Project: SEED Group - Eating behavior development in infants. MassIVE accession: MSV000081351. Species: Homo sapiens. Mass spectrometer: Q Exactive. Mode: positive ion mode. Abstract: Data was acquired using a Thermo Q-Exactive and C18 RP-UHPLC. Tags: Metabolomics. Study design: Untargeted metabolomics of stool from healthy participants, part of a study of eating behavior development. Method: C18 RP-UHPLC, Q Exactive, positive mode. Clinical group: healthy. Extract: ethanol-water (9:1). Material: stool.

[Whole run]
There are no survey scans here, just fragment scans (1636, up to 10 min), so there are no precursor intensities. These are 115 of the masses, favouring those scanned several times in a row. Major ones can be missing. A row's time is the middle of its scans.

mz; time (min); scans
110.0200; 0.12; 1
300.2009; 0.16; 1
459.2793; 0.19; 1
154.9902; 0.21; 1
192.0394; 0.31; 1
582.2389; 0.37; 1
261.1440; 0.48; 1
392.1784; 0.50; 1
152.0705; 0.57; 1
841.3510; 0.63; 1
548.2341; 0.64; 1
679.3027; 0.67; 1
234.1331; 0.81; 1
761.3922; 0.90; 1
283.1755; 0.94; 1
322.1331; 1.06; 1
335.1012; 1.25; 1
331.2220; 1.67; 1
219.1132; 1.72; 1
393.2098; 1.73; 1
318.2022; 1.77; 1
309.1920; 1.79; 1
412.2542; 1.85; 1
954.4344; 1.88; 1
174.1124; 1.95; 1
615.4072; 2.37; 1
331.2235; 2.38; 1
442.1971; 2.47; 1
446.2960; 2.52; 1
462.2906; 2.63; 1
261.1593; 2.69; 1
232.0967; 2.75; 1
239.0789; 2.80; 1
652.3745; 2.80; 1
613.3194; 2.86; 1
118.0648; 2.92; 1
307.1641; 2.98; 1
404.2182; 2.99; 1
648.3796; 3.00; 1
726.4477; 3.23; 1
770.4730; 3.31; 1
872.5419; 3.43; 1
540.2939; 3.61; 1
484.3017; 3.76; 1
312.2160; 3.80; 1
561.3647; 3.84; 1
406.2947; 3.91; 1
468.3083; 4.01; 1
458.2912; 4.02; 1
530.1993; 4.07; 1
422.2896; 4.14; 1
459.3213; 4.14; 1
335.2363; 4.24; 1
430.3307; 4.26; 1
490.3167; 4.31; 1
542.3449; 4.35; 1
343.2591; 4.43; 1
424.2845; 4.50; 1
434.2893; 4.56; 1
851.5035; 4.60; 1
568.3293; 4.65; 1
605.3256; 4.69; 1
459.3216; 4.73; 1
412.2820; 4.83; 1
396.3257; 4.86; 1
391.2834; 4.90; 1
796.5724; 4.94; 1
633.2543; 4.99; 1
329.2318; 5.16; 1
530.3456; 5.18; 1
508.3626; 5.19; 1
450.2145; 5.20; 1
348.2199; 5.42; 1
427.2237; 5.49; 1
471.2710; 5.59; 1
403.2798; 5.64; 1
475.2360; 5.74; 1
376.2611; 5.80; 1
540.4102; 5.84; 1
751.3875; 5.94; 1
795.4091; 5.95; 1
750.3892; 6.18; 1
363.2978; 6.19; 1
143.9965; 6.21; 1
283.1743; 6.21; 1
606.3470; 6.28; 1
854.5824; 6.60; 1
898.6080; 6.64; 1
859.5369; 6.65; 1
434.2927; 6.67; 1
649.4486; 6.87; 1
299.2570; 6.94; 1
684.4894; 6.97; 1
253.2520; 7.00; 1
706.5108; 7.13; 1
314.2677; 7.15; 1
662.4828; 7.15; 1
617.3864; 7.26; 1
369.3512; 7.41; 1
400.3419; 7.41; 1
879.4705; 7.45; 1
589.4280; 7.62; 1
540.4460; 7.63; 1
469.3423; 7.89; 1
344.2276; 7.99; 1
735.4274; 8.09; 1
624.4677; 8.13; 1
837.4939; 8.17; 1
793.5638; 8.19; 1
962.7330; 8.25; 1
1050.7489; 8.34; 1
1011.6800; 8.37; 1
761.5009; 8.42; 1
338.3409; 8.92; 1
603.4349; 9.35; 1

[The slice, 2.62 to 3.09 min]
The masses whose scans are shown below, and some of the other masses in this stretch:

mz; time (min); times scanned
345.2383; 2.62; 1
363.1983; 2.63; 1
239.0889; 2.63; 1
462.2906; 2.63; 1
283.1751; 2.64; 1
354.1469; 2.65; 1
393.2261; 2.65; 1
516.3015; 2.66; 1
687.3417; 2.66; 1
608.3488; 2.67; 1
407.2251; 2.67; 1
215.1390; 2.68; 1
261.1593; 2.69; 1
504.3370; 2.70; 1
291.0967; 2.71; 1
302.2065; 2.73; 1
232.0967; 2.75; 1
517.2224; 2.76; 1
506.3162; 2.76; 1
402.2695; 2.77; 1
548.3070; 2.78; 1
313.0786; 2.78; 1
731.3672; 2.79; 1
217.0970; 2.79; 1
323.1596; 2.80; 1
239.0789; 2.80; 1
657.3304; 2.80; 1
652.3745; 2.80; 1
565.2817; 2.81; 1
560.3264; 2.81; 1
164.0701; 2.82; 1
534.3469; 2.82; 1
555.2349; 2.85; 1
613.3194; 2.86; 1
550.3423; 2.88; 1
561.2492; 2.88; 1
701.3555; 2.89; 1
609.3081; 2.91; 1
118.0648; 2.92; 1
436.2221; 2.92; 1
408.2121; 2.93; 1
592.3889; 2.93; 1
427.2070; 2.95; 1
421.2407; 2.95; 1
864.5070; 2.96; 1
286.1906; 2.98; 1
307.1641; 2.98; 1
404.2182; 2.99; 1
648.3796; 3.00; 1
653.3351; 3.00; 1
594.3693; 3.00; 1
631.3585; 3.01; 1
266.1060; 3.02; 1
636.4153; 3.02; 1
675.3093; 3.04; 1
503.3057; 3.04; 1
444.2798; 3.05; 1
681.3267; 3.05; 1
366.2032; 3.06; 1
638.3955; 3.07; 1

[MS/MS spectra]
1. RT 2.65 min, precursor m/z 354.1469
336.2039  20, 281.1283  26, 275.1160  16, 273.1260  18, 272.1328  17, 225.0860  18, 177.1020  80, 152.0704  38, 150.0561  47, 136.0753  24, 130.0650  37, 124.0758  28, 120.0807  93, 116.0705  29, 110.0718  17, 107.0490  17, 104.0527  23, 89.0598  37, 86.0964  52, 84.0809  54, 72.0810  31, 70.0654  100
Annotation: Candidate ion formulas, none certain: C16H21FN3O5+ 0.61. If right, neutral C16H20FN3O5, [M+H]+. Under C16H21FN3O5+: peaks explained: 281.1283 C14H18FN2O3+, 225.0860 C10H13N2O4+, 177.1020 C10H13N2O+, 152.0704 C8H10NO2+, 150.0561 C5H9FNO3+, 136.0753 C8H10NO+, 130.0650 C9H8N+, 120.0807 C8H10N+, 116.0705 C5H10NO2+, 107.0490 C7H7O+, 89.0598 C4H9O2+, 86.0964 C5H12N+, 84.0809 C5H10N+, 72.0810 C4H10N+, 70.0654 C4H8N+. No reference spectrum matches.

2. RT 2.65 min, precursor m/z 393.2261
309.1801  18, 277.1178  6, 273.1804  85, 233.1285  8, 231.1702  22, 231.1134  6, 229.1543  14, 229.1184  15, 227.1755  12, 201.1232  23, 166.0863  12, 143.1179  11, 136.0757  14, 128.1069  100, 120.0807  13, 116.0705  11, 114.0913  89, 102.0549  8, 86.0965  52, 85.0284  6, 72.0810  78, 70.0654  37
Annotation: Low-mass fragments fit 143.1179 C7H15N2O+, 136.0757 C8H10NO+, 128.1069 C7H14NO+, 120.0807 C8H10N+, 116.0705 C5H10NO2+, 114.0913 C6H12NO+, 102.0549 C4H8NO2+, 86.0965 C5H12N+, 85.0284 C4H5O2+, 72.0810 C4H10N+, 70.0654 C4H8N+. Commonly read as 86.0965 (leucine or isoleucine immonium), 70.0654 (proline immonium), though other structures fit. No confident formula. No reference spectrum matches.

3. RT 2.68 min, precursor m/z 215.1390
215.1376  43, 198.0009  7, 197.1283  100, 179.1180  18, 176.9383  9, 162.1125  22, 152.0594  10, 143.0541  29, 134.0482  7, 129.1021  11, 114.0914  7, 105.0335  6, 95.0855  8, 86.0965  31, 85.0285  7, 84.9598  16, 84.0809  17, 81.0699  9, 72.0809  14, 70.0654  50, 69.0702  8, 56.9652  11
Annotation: Likely Dethiobiotin, CC1NC(=O)NC1CCCCCC(=O)O (C10H18N2O3, [M+H]+). (p = 0.80).
Annotated peaks:
  215.1376 precursor
  197.1283 C10H17N2O2+
  179.1180 C10H15N2O+
  162.1125 C7H16NO3+
  129.1021 C6H13N2O+ from *CCC1NC(=O)NC1C
  114.0914 C6H12NO+
  105.0335 C7H5O+
  95.0855 C7H11+
  86.0965 C5H12N+
  85.0285 C4H5O2+
  84.0809 C5H10N+
  81.0699 C6H9+
  72.0809 C4H10N+
  70.0654 C4H8N+
  69.0702 C5H9+
Structure candidates for C10H18N2O3 [M+H]+, most likely first:
  Dethiobiotin, CC1NC(=O)NC1CCCCCC(=O)O, p=0.80
  CC(C)CC1NC(=O)C(C(C)O)NC1=O, p=0.07
  not listed, p=0.13

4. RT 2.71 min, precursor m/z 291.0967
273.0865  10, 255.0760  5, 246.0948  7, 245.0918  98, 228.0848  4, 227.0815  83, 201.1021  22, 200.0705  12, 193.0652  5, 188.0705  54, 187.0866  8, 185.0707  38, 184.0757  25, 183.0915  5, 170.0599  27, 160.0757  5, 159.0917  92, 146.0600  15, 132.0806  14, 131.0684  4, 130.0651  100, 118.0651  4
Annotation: [M+H]+ of C14H14N2O5; best candidate, uncertain: Malonyltryptophan, O=C(O)CC(=O)NC(Cc1c[nH]c2ccccc12)C(=O)O. (p = 0.68). Class: Carboxylic acids and derivatives.
Annotated peaks:
  273.0865 C14H13N2O4+
  255.0760 C14H11N2O3+
  245.0918 C13H13N2O3+
  227.0815 C13H11N2O2+
  201.1021 C12H13N2O+
  200.0705 C12H10NO2+
  188.0705 C11H10NO2+
  187.0866 C11H11N2O+
  185.0707 C11H9N2O+
  184.0757 C12H10NO+
  183.0915 C12H11N2+
  170.0599 C11H8NO+
  160.0757 C10H10NO+
  159.0917 C10H11N2+
  146.0600 C9H8NO+
  132.0806 C9H10N+
  130.0651 C9H8N+
  118.0651 C8H8N+
Structure candidates for C14H14N2O5 [M+H]+, most likely first:
  Malonyltryptophan, O=C(O)CC(=O)NC(Cc1c[nH]c2ccccc12)C(=O)O, p=0.68
  not listed, p=0.32

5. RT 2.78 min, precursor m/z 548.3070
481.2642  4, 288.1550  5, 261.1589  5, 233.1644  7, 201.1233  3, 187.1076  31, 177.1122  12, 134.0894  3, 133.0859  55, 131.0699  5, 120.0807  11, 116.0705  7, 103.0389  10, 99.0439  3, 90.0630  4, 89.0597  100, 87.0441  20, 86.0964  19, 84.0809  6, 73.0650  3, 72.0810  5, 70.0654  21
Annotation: Low-mass fragments fit 120.0807 C8H10N+, 116.0705 C5H10NO2+, 103.0389 C4H7O3+, 89.0597 C4H9O2+, 87.0441 C4H7O2+, 86.0964 C5H12N+, 84.0809 C5H10N+, 72.0810 C4H10N+, 70.0654 C4H8N+. Commonly read as 89.0597 (polyethylene glycol unit), 86.0964 (leucine or isoleucine immonium), 70.0654 (proline immonium), though other structures fit. No confident formula. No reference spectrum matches.

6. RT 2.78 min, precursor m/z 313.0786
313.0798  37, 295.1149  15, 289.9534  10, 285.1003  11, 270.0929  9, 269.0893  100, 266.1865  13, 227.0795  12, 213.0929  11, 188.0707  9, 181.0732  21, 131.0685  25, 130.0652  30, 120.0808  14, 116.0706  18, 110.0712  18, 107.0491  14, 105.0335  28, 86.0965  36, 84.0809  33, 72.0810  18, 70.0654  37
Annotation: Appears at about the same time as scan 4, and the two masses fit one molecule, C14H14N2O5, as [M+H]+ there and [M+Na]+ here. The ion is then C14H14N2NaO5+.
Annotated peaks:
  313.0798 precursor
  269.0893 C13H14N2NaO3+
  227.0795 C11H12N2NaO2+
  188.0707 C11H10NO2+
  181.0732 C10H10N2Na+
  130.0652 C9H8N+
  120.0808 C8H10N+
  116.0706 C5H10NO2+
  107.0491 C7H7O+
  105.0335 C7H5O+
  84.0809 C5H10N+
  72.0810 C4H10N+
  70.0654 C4H8N+

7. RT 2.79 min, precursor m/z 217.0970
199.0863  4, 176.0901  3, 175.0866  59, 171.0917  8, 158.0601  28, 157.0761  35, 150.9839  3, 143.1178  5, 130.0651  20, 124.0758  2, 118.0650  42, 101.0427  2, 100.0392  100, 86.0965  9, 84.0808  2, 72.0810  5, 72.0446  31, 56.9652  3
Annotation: [M+H]+ of C12H12N2O2; best candidate, uncertain: N-Acetyl-beta-oxotryptamine, CC(=O)NCC(=O)c1c[nH]c2ccccc12. (p = 0.69).
Annotated peaks:
  199.0863 C12H11N2O+
  175.0866 C10H11N2O+
  171.0917 C11H11N2+
  158.0601 C10H8NO+
  157.0761 C10H9N2+
  130.0651 C9H8N+
  118.0650 C8H8N+
  100.0392 C4H6NO2+
  72.0446 C3H6NO+
Structure candidates for C12H12N2O2 [M+H]+, most likely first:
  N-Acetyl-beta-oxotryptamine, CC(=O)NCC(=O)c1c[nH]c2ccccc12, p=0.69
  N-[(1S)-1-(1H-indol-3-yl)-2-oxoethyl]acetamide, CC(=O)NC(C=O)c1c[nH]c2ccccc12, p=0.04
  not listed, p=0.27

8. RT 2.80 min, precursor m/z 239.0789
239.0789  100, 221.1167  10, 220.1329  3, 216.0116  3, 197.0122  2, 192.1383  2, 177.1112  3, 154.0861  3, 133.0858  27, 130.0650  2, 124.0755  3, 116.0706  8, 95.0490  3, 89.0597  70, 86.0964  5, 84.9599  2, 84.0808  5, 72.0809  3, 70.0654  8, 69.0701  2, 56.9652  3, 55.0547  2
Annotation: Comes out with scan 7, and the two masses fit one molecule, C12H12N2O2, as [M+H]+ there and [M+Na]+ here. [M+Na]+ of C12H12N2O2; best candidate, uncertain: N-Acetyl-beta-oxotryptamine, CC(=O)NCC(=O)c1c[nH]c2ccccc12. Another ion of the same compound would help confirm this. (p = 0.66).
Annotated peaks:
  239.0789 precursor
  124.0755 C7H10NO+
  70.0654 C4H8N+

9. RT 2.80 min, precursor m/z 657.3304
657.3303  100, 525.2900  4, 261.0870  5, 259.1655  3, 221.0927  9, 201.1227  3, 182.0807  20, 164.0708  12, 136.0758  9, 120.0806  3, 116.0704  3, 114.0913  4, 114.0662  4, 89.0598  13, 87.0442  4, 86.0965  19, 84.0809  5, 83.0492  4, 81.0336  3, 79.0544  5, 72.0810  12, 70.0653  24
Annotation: Precursor loses C5H8O4 to 525.2900. Low-mass fragments fit 136.0758 C8H10NO+, 120.0806 C8H10N+, 116.0704 C5H10NO2+, 114.0913 C6H12NO+, 114.0662 C4H8N3O+, 89.0598 C4H9O2+, 87.0442 C4H7O2+, 86.0965 C5H12N+, 84.0809 C5H10N+, 83.0492 C5H7O+, 81.0336 C5H5O+, 79.0544 C6H7+, 72.0810 C4H10N+, 70.0653 C4H8N+. Commonly read as 136.0758 (tyrosine immonium), 89.0598 (polyethylene glycol unit), 86.0965 (leucine or isoleucine immonium), though other structures fit. Candidate ion formulas, none certain: C25H49N6O14+ 0.14. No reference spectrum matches.

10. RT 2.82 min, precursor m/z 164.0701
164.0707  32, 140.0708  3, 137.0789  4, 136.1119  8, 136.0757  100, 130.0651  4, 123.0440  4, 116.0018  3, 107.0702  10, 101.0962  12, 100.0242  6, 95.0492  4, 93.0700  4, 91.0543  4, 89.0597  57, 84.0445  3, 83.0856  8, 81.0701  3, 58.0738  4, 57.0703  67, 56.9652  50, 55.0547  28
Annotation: Ion formula C9H10NO2+; adduct and structure open.

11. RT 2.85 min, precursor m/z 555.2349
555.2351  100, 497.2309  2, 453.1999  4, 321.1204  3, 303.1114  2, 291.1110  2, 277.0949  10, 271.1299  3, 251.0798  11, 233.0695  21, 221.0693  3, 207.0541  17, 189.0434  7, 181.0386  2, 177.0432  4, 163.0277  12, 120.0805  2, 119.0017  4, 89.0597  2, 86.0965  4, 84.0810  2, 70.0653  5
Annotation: Low-mass fragments fit 120.0805 C8H10N+, 89.0597 C4H9O2+, 86.0965 C5H12N+, 84.0810 C5H10N+, 70.0653 C4H8N+. Commonly read as 86.0965 (leucine or isoleucine immonium), 70.0653 (proline immonium), though other structures fit. No confident formula. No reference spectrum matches.

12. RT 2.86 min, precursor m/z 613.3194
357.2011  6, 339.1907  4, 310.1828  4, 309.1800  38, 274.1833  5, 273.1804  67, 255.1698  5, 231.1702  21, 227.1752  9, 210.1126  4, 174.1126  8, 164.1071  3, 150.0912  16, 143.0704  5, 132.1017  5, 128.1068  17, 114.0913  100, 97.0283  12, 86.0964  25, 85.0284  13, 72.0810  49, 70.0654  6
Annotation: Low-mass fragments fit 174.1126 C8H16NO3+, 150.0912 C9H12NO+, 128.1068 C7H14NO+, 114.0913 C6H12NO+, 97.0283 C5H5O2+, 86.0964 C5H12N+, 85.0284 C4H5O2+, 72.0810 C4H10N+, 70.0654 C4H8N+. Commonly read as 86.0964 (leucine or isoleucine immonium), though other structures fit. No confident formula. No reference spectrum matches.

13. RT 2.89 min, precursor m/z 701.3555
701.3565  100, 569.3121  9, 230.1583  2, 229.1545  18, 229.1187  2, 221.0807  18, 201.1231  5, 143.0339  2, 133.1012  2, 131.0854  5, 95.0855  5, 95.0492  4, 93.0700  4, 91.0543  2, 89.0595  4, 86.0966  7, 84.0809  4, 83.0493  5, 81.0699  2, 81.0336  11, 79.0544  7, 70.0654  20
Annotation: Precursor loses C5H8O4 to 569.3121. Candidate ion formulas, none certain: C42H48F3N2O4+ 0.83. If right, neutral C42H47F3N2O4, [M+H]+. Under C42H48F3N2O4+: peaks explained: 569.3121 C37H40F3N2+, 229.1545 C11H21N2O3+, 221.0807 C12H13O4+, 201.1231 C9H17N2O3+, 143.0339 C6H7O4+, 131.0854 C10H11+, 95.0855 C7H11+, 91.0543 C7H7+, 86.0966 C5H12N+, 84.0809 C5H10N+, 83.0493 C5H7O+, 81.0699 C6H9+, 81.0336 C5H5O+, 70.0654 C4H8N+. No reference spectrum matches.

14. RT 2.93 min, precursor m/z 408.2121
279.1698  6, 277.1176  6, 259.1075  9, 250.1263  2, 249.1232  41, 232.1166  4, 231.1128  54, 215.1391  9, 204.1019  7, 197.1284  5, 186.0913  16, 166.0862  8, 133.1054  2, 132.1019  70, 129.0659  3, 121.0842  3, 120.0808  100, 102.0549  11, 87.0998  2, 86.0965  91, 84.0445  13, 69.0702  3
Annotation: Ion C20H30N3O6+, likely [M+H]+ of C20H29N3O6; structure open. (p = 0.98). Class: Polypeptides.
Annotated peaks:
  279.1698 C15H23N2O3+
  277.1176 C14H17N2O4+
  259.1075 C14H15N2O3+
  249.1232 C13H17N2O3+
  231.1128 C13H15N2O2+
  215.1391 C10H19N2O3+
  204.1019 C12H14NO2+
  197.1284 C10H17N2O2+
  186.0913 C12H12NO+
  166.0862 C9H12NO2+
  132.1019 C6H14NO2+
  120.0808 C8H10N+
  102.0549 C4H8NO2+
  86.0965 C5H12N+
  84.0445 C4H6NO+
Structure candidates for C20H29N3O6 [M+H]+, most likely first:
  Glu-Phe-Ile, CCC(C)C(NC(=O)C(Cc1ccccc1)NC(=O)C(N)CCC(=O)O)C(=O)O, p=0.10
  Glu-Ile-Phe, CCC(C)C(NC(=O)C(N)CCC(=O)O)C(=O)NC(Cc1ccccc1)C(=O)O, p=0.07
  not listed, p=0.83

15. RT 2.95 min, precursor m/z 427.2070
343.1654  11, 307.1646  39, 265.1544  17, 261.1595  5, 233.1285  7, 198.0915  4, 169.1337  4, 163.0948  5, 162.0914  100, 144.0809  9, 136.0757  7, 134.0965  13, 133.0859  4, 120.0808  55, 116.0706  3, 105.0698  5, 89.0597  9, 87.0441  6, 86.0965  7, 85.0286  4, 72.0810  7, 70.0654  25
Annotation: Ion C20H31N2O8+, likely [M+H]+ of C20H30N2O8; structure open. (p = 0.83).
Annotated peaks:
  343.1654 C19H23N2O4+
  307.1646 C16H23N2O4+
  265.1544 C14H21N2O3+
  261.1595 C15H21N2O2+
  233.1285 C13H17N2O2+
  162.0914 C10H12NO+
  144.0809 C10H10N+
  136.0757 C8H10NO+
  134.0965 C9H12N+
  120.0808 C8H10N+
  105.0698 C8H9+
  89.0597 C4H9O2+
  87.0441 C4H7O2+
  86.0965 C5H12N+
  72.0810 C4H10N+
  70.0654 C4H8N+
Structure candidates for C20H30N2O8 [M+H]+, most likely first:
  CC(C)C(NC(=O)C(Cc1ccccc1)NC1OC(CO)C(O)C(O)C1O)C(=O)O (in silico), p=0.16
  not listed, p=0.84

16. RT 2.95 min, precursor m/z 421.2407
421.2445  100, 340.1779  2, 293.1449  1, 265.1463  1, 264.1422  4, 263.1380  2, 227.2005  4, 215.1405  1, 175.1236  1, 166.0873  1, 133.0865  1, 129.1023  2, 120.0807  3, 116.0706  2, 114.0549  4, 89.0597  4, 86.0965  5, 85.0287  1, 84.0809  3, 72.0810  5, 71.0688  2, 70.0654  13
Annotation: Low-mass fragments fit 129.1023 C6H13N2O+, 120.0807 C8H10N+, 116.0706 C5H10NO2+, 114.0549 C5H8NO2+, 89.0597 C4H9O2+, 86.0965 C5H12N+, 85.0287 C4H5O2+, 84.0809 C5H10N+, 72.0810 C4H10N+, 70.0654 C4H8N+. Commonly read as 120.0807 (phenylalanine immonium), 89.0597 (polyethylene glycol unit), 86.0965 (leucine or isoleucine immonium), though other structures fit. No confident formula. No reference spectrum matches.

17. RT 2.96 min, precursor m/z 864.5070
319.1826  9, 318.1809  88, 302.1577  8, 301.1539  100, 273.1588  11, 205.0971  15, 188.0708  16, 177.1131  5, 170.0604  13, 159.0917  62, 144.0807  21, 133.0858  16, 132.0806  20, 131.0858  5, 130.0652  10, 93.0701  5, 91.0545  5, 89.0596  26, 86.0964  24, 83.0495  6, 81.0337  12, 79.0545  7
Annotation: Low-mass fragments fit 159.0917 C10H11N2+, 144.0807 C10H10N+, 132.0806 C9H10N+, 130.0652 C9H8N+, 91.0545 C7H7+, 89.0596 C4H9O2+, 86.0964 C5H12N+, 83.0495 C5H7O+, 81.0337 C5H5O+, 79.0545 C6H7+. Commonly read as 159.0917 (tryptophan immonium), 89.0596 (polyethylene glycol unit), 86.0964 (leucine or isoleucine immonium), though other structures fit. No confident formula. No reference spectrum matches.

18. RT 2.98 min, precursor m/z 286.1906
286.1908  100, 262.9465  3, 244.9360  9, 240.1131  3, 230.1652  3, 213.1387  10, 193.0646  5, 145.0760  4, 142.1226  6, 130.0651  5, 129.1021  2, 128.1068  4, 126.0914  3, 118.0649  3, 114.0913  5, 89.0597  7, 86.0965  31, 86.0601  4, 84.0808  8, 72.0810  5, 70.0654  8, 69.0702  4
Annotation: Tentative composition C17H24N3O+. Another ion of the same compound would help confirm this. (p = 0.73).
Annotated peaks:
  286.1908 precursor
  230.1652 C14H20N3+
  213.1387 C14H17N2+
  145.0760 C9H9N2+
  142.1226 C8H16NO+
  130.0651 C9H8N+
  129.1021 C6H13N2O+
  128.1068 C7H14NO+
  126.0914 C7H12NO+
  118.0649 C8H8N+
  114.0913 C6H12NO+
  86.0965 C5H12N+
  86.0601 C4H8NO+
  84.0808 C5H10N+
  72.0810 C4H10N+
  70.0654 C4H8N+
  69.0702 C5H9+

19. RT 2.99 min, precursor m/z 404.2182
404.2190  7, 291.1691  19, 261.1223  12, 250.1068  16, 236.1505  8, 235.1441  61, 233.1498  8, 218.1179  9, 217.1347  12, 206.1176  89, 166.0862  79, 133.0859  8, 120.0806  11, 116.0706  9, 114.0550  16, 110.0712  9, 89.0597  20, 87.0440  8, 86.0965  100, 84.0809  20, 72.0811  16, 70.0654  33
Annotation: Low-mass fragments fit 120.0806 C8H10N+, 116.0706 C5H10NO2+, 114.0550 C5H8NO2+, 110.0712 C5H8N3+, 89.0597 C4H9O2+, 87.0440 C4H7O2+, 86.0965 C5H12N+, 84.0809 C5H10N+, 72.0811 C4H10N+, 70.0654 C4H8N+. Commonly read as 89.0597 (polyethylene glycol unit), 86.0965 (leucine or isoleucine immonium), 84.0809 (lysine or pipecolate immonium), though other structures fit. Candidate ion formulas, none certain: C21H30N3O5+ 0.20. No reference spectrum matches.

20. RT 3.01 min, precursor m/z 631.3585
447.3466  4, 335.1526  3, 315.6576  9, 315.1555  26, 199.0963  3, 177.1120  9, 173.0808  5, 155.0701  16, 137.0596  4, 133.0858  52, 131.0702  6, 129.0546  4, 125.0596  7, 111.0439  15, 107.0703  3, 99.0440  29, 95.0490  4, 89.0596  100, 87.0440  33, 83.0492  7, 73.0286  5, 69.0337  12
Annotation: Low-mass fragments fit 173.0808 C8H13O4+, 155.0701 C8H11O3+, 131.0702 C6H11O3+, 125.0596 C7H9O2+, 111.0439 C6H7O2+, 99.0440 C5H7O2+, 89.0596 C4H9O2+, 87.0440 C4H7O2+, 83.0492 C5H7O+, 73.0286 C3H5O2+, 69.0337 C4H5O+. Commonly read as 89.0596 (polyethylene glycol unit), though other structures fit. Candidate ion formulas, none certain: C34H51N2O9+ 0.18. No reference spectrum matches.

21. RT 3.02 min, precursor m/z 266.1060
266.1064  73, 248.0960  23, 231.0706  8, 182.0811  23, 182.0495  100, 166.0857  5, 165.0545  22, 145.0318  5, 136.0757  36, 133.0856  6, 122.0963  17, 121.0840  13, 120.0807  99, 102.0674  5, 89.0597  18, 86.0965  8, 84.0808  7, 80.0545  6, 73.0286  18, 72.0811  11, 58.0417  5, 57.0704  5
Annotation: [M+H]+ of C11H15N5OS; best candidate, uncertain: CSc1nc(NCC=C(C)CO)c2[nH]cnc2n1. This scan alone may not settle the call. (p = 0.52).
Annotated peaks:
  266.1064 precursor
  248.0960 C11H14N5S+
  231.0706 C11H11N4S+
  182.0495 C6H8N5S+
  136.0757 C8H10NO+
  122.0963 C8H12N+
  120.0807 C8H10N+
  86.0965 C5H12N+
  84.0808 C5H10N+
  72.0811 C4H10N+
  57.0704 C4H9+
Structure candidates for C11H15N5OS [M+H]+, most likely first:
  CSc1nc(NCC=C(C)CO)c2[nH]cnc2n1, p=0.52
  not listed, p=0.48

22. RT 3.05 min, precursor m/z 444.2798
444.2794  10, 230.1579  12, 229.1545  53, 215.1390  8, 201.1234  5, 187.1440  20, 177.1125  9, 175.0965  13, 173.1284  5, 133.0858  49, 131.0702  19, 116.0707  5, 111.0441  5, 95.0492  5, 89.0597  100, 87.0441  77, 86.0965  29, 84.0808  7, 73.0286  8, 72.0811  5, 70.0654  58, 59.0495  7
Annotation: Tentative composition C19H42NO10+. (p = 0.56).
Annotated peaks:
  444.2794 precursor
  177.1125 C8H17O4+
  175.0965 C8H15O4+
  131.0702 C6H11O3+
  111.0441 C6H7O2+
  95.0492 C6H7O+
  89.0597 C4H9O2+
  87.0441 C4H7O2+
  73.0286 C3H5O2+
  59.0495 C3H7O+

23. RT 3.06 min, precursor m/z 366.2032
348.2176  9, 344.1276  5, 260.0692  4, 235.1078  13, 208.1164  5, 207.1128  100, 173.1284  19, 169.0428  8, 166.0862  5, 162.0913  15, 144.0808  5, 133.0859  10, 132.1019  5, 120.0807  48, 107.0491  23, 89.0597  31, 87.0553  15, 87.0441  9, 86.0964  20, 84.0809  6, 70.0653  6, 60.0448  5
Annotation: Ion C18H28N3O5+, likely [M+H]+ of C18H27N3O5; structure open. (p = 0.94). Class: Polypeptides.
Annotated peaks:
  235.1078 C12H15N2O3+
  207.1128 C11H15N2O2+
  173.1284 C8H17N2O2+
  166.0862 C9H12NO2+
  162.0913 C10H12NO+
  144.0808 C10H10N+
  132.1019 C6H14NO2+
  120.0807 C8H10N+
  107.0491 C7H7O+
  87.0553 C3H7N2O+
  87.0441 C4H7O2+
  86.0964 C5H12N+
  84.0809 C5H10N+
  70.0653 C4H8N+
  60.0448 C2H6NO+
Structure candidates for C18H27N3O5 [M+H]+, most likely first:
  Ser-Phe-Leu, CC(C)CC(NC(=O)C(Cc1ccccc1)NC(=O)C(N)CO)C(=O)O, p=0.20
  Ser-Phe-Ile, CCC(C)C(NC(=O)C(Cc1ccccc1)NC(=O)C(N)CO)C(=O)O, p=0.14
  not listed, p=0.66

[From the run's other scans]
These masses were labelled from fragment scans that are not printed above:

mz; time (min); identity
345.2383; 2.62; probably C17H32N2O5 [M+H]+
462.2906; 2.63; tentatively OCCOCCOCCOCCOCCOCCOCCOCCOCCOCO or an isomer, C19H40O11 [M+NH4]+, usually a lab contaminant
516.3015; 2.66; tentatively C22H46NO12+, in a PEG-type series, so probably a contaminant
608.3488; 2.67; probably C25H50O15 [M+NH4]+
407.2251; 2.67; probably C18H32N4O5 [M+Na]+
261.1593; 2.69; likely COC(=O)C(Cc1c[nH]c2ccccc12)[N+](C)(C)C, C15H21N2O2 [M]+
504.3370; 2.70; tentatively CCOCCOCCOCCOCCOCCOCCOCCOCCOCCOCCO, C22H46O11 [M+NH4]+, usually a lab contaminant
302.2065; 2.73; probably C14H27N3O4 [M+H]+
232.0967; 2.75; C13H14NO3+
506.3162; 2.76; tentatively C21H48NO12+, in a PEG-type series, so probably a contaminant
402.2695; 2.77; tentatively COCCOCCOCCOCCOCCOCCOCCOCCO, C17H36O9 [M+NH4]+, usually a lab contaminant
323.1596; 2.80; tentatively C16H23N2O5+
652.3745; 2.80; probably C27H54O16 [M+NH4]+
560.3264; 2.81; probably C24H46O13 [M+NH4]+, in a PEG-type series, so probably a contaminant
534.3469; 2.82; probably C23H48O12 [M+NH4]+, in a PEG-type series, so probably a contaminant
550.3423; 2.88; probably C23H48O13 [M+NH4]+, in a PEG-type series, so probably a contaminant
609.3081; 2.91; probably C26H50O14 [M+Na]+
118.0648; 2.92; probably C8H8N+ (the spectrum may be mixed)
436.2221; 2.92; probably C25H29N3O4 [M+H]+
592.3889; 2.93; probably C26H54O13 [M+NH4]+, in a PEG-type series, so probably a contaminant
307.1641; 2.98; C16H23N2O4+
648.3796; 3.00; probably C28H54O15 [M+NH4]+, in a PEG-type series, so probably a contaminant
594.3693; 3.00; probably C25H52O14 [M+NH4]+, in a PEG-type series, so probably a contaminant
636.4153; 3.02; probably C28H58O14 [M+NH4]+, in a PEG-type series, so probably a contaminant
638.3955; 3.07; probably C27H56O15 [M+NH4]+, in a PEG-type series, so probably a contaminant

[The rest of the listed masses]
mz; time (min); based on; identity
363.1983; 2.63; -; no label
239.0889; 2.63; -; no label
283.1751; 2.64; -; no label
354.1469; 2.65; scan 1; no label
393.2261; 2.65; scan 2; no label
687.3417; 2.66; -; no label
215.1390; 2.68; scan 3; likely Dethiobiotin, C10H18N2O3 [M+H]+
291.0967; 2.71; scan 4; tentatively Malonyltryptophan, C14H14N2O5 [M+H]+
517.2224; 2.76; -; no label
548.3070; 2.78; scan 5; no label
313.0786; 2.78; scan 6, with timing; probably [M+Na]+ of the molecule that gives 291.0967 (tentatively Malonyltryptophan)
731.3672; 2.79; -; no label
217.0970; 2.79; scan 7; tentatively N-Acetyl-beta-oxotryptamine, C12H12N2O2 [M+H]+
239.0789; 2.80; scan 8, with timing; probably [M+Na]+ of the molecule that gives 217.0970 (tentatively N-Acetyl-beta-oxotryptamine)
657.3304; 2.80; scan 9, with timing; probably [M+Na]+ of the molecule that gives 652.3745 (C27H54O16)
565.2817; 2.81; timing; probably [M+Na]+ of the molecule that gives 560.3264 (C24H46O13), in a PEG-type series, so probably a contaminant
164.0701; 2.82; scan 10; probably C9H10NO2+
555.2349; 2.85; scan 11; no label
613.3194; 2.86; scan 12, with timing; probably [M+K]+ of the molecule that gives 592.3889 (C26H54O13), in a PEG-type series, so probably a contaminant
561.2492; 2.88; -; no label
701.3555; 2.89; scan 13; no label
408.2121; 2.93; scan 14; probably C20H29N3O6 [M+H]+
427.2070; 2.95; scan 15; probably C20H30N2O8 [M+H]+
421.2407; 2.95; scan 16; no label
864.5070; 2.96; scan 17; no label
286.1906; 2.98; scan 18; tentatively C17H24N3O+
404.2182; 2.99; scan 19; no label
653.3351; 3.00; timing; probably [M+Na]+ of the molecule that gives 648.3796 (C28H54O15), in a PEG-type series, so probably a contaminant
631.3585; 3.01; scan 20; no label
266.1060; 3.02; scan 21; tentatively CSc1nc(NCC=C(C)CO)c2[nH]cnc2n1, C11H15N5OS [M+H]+
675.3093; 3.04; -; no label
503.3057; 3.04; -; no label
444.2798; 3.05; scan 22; tentatively C19H42NO10+
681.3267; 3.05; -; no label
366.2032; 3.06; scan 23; probably C18H27N3O5 [M+H]+

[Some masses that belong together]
- At 2.71 min, 2 masses probably come from one molecule, tentatively Malonyltryptophan (C14H14N2O5): 291.0967 [M+H]+ and 313.0786 [M+Na]+.
- At 2.79 min, 2 masses probably come from one molecule, tentatively N-Acetyl-beta-oxotryptamine (C12H12N2O2): 217.0970 [M+H]+ and 239.0789 [M+Na]+.
- At 2.80 min, 2 masses probably come from one molecule, C27H54O16: 652.3745 [M+NH4]+ and 657.3304 [M+Na]+.
- At 2.81 min, 2 masses probably come from one molecule, C24H46O13, in a PEG-type series, so probably a contaminant: 560.3264 [M+NH4]+ and 565.2817 [M+Na]+.
- At 2.93 min, 2 masses probably come from one molecule, C26H54O13, in a PEG-type series, so probably a contaminant: 592.3889 [M+NH4]+ and 613.3194 [M+K]+.
- At 3.00 min, 2 masses probably come from one molecule, C28H54O15, in a PEG-type series, so probably a contaminant: 648.3796 [M+NH4]+ and 653.3351 [M+Na]+.